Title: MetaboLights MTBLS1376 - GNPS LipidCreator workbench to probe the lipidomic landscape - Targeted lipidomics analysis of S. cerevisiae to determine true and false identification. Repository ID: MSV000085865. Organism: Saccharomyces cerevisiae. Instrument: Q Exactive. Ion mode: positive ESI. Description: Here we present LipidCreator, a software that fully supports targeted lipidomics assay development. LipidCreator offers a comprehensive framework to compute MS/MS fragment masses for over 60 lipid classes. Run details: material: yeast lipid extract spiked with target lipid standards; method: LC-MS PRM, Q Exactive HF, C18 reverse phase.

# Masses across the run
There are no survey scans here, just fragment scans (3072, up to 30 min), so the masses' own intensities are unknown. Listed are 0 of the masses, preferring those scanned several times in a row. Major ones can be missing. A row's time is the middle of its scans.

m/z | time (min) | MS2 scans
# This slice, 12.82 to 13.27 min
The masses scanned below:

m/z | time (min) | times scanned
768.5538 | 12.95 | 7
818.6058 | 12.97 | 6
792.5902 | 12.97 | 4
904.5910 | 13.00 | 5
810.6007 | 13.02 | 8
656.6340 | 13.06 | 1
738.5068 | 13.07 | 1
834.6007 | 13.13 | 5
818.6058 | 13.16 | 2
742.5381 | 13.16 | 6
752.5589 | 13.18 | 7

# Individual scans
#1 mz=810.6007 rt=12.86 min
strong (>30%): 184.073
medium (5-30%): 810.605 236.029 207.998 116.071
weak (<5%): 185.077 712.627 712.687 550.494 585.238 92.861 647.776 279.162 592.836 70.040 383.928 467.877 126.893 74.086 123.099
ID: phosphatidylcholine; PC 38:4; C46H84NO8P; [M+H]+.
Peak formulas, by exact mass:
- 116.071 = C5H10NO2+
- 810.605 = precursor

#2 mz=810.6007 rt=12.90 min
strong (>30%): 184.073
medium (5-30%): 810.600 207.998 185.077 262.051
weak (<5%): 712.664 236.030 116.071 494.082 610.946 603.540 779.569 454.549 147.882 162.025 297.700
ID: Level 3: PC 38:4 | C46H84NO8P | [M+H]+. Sum composition; the individual chains are not resolved.

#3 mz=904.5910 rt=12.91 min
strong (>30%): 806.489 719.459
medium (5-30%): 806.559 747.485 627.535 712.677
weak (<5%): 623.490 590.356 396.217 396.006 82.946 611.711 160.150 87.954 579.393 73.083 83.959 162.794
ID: Ion formula probably C47H87NO13P+.

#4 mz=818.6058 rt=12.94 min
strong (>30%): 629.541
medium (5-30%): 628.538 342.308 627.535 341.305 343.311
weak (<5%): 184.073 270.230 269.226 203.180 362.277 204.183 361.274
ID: C48H85NO7P+; most likely C48H86NO8P as [M+H-H2O]+. No structure assigned.
Peak formulas, by exact mass:
- 341.305 = C21H41O3+
- 627.535 = C41H71O4+

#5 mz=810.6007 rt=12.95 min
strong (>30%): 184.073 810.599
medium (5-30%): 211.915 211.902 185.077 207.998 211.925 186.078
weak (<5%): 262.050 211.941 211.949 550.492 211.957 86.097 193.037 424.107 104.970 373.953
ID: [M+H]+ of PC 38:4, C46H84NO8P (rule-based lipid annotation).

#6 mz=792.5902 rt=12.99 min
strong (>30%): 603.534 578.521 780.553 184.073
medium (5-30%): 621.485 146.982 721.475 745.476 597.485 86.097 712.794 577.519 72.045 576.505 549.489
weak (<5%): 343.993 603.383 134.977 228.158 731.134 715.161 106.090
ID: Tentatively the lipid PC 38:4 (C46H84NO8P, [M+H-H2O]+).
Peak formulas, by exact mass:
- 72.045 = C3H6NO+
- 86.097 = C5H12N+
- 549.489 = C35H65O4+
- 577.519 = C37H69O4+
- 597.485 = C32H70O7P+
- 603.534 = C39H71O4+
- 621.485 = C34H70O7P+

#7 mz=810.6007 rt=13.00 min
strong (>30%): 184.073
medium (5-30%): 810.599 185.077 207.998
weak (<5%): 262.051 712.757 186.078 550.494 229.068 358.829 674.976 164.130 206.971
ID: PC 38:4, C46H84NO8P, [M+H]+; phosphatidylcholine by its class-specific fragments.

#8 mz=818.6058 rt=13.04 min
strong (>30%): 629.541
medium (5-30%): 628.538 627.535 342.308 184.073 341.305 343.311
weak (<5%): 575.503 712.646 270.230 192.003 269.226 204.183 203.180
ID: C48H85NO7P+; most likely C48H86NO8P as [M+H-H2O]+. No structure assigned.
Peak formulas, by exact mass:
- 341.305 = C21H41O3+
- 575.503 = C37H67O4+
- 627.535 = C41H71O4+

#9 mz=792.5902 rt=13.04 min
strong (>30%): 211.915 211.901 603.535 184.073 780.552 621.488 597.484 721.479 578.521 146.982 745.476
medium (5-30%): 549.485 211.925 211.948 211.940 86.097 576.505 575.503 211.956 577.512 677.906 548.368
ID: Ion formula probably C46H83NO7P+. Some main peaks are unassigned, so the spectrum may be mixed.

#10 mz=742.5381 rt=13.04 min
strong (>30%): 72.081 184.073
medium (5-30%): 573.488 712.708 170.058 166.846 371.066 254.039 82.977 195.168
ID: Ion formula probably C41H77NO8P+.
Peak formulas, by exact mass:
- 72.081 = C4H10N+
- 170.058 = C4H13NO4P+
- 573.488 = C37H65O4+

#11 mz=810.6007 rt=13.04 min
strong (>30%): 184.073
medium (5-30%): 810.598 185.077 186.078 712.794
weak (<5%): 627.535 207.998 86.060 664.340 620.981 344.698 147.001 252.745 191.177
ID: PC 38:4, C46H84NO8P, [M+H]+; phosphatidylcholine by its class-specific fragments. Only the total of carbons and double bonds is known.

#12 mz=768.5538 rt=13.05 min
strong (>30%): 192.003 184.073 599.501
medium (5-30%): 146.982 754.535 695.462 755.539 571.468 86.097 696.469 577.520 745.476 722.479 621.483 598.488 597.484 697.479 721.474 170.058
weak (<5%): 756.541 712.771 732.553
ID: Ion formula C43H79NO8P+; adduct and structure open. Likely class: Glycerophospholipids. A better scan would help confirm this.
Peak formulas, by exact mass:
- 86.097 = C5H12N+
- 170.058 = C4H13NO4P+
- 577.520 = C37H69O4+
- 697.479 = C39H70O8P+

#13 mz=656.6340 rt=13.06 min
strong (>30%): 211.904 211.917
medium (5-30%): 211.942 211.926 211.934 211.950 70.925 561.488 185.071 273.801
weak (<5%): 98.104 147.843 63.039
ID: Likely inorganic or metal-containing ion. A better scan would help confirm this.

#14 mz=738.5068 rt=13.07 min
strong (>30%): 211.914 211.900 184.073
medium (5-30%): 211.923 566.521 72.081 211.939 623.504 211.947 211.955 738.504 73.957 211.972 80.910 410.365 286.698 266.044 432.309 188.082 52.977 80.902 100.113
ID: C41H73NO8P+; most likely C41H72NO8P as [M+H]+. No structure assigned. Some main peaks are unassigned, so the spectrum may be mixed.

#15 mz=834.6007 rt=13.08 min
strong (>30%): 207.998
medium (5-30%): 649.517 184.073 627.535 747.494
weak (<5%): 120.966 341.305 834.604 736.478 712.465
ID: Ion formula probably C48H85NO8P+.

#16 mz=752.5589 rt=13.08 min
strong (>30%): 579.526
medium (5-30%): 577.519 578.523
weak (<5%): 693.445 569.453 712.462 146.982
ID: Ion formula probably C43H79NO7P+.
Peak formulas, by exact mass:
- 577.519 = C37H69O4+

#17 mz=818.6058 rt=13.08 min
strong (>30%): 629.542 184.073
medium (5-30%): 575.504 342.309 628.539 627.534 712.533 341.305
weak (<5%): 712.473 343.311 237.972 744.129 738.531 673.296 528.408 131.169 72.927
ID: C48H85NO7P+; most likely C48H86NO8P as [M+H-H2O]+. No structure assigned.
Peak formulas, by exact mass:
- 341.305 = C21H41O3+
- 575.504 = C37H67O4+
- 627.534 = C41H71O4+

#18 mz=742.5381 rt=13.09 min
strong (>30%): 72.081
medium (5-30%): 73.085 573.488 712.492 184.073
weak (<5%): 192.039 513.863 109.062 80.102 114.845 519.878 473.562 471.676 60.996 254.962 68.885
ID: Ion formula probably C41H77NO8P+.
Peak formulas, by exact mass:
- 72.081 = C4H10N+
- 573.488 = C37H65O4+
- 712.492 = C39H71NO8P+

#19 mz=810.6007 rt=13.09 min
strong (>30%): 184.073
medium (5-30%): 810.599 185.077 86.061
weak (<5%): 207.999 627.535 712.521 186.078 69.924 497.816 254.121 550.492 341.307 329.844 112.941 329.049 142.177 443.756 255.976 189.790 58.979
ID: Fragments are those of a phosphatidylcholine. Mass fits PC 38:4, C46H84NO8P, as [M+H]+. Only the total of carbons and double bonds is known.
Peak formulas, by exact mass:
- 86.061 = C4H8NO+
- 810.599 = precursor

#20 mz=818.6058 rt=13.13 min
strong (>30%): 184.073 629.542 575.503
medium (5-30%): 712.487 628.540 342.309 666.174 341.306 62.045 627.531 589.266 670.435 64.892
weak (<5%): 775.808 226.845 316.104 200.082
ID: [M+H]+ of PC O-40:7, C48H84NO7P (rule-based lipid annotation).
Peak formulas, by exact mass:
- 341.306 = C21H41O3+
- 575.503 = C37H67O4+

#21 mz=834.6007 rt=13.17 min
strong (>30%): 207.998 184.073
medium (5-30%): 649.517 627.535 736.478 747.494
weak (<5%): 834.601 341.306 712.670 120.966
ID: Lipid: PC 40:6 (C48H84NO8P, [M+H]+).
Peak formulas, by exact mass:
- 627.535 = C41H71O4+
- 649.517 = C36H74O7P+
- 834.601 = precursor

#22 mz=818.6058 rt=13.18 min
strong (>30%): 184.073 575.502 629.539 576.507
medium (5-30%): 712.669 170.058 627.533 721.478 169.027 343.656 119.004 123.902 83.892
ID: Lipid: PC O-40:7 (C48H84NO7P, [M+H]+).
Peak formulas, by exact mass:
- 169.027 = C4H10O5P+
- 170.058 = C4H13NO4P+
- 629.539 = C40H71NO4+•

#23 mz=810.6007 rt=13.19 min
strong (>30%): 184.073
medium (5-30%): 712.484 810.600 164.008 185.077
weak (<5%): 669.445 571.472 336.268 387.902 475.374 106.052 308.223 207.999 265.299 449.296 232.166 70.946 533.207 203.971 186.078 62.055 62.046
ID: [M+H]+ of PC 38:4, C46H84NO8P (rule-based lipid annotation).

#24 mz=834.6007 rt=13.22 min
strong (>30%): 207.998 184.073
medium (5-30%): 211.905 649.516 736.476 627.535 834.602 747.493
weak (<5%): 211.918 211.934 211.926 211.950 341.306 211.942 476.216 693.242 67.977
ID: phosphatidylcholine; PC 40:6; C48H84NO8P; [M+H]+. Only the total of carbons and double bonds is known.
Peak formulas, by exact mass:
- 627.535 = C41H71O4+
- 649.516 = C36H74O7P+
- 834.602 = precursor

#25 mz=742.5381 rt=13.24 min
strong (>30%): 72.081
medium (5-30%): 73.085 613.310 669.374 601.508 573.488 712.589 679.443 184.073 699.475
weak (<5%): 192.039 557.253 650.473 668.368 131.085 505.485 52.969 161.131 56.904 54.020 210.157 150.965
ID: [M+H]+ of C41H76NO8P; a weak lead is CCCCCCCCC=CCC=CCC=CCCCC(=O)OC(COC(=O)CCCCCCCCCCCCC)COP(=O)(O)OCCN(C)C or something close to it. Likely class: Glycerophospholipids.
Peak formulas, by exact mass:
- 72.081 = C4H10N+
- 573.488 = C37H65O4+
- 601.508 = C38H67NO4+•
Structure candidates for C41H76NO8P [M+H]+, most likely first:
- CCCCCCCCC=CCC=CCC=CCCCC(=O)OC(COC(=O)CCCCCCCCCCCCC)COP(=O)(O)OCCN(C)C: 0.04
- CCCCC=CCCCCCCCC(=O)OC(COC(=O)CCCCCCCCCC=CCC=CCCCCC)COP(=O)(O)OCCN(C)C: 0.04
- CCCCCC=CCC=CCCCCCCCC(=O)OC(COC(=O)CCCCCCCC=CCCCCCC)COP(=O)(O)OCCN(C)C: 0.03
- other: 0.89

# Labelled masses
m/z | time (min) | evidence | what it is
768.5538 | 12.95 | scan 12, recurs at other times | probably C43H79NO8P+ (perhaps background, or a peak's tail)
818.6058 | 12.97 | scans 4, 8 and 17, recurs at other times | probably C48H86NO8P [M+H-H2O]+ (perhaps background, or a peak's tail)
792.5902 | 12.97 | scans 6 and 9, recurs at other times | tentatively PC 38:4, C46H84NO8P [M+H-H2O]+ (perhaps background, or a peak's tail)
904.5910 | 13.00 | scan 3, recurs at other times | tentatively C47H87NO13P+ (perhaps background, or a peak's tail)
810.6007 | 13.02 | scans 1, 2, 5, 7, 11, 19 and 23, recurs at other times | PC 38:4, C46H84NO8P [M+H]+ (perhaps background, or a peak's tail)
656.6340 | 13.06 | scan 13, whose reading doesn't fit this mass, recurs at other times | unknown (perhaps background, or a peak's tail)
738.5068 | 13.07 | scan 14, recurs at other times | probably C41H72NO8P [M+H]+ (the spectrum may be mixed) (perhaps background, or a peak's tail)
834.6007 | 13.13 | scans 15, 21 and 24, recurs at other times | PC 40:6, C48H84NO8P [M+H]+ (perhaps background, or a peak's tail)
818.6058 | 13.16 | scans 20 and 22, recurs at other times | PC O-40:7, C48H84NO7P [M+H]+ (perhaps background, or a peak's tail)
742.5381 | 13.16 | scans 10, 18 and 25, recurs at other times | tentatively CCCCCCCCC=CCC=CCC=CCCCC(=O)OC(COC(=O)CCCCCCCCCCCCC)COP(=O)(O)OCCN(C)C or an isomer, C41H76NO8P [M+H]+ (perhaps background, or a peak's tail)
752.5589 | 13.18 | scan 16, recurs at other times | tentatively C43H79NO7P+ (perhaps background, or a peak's tail)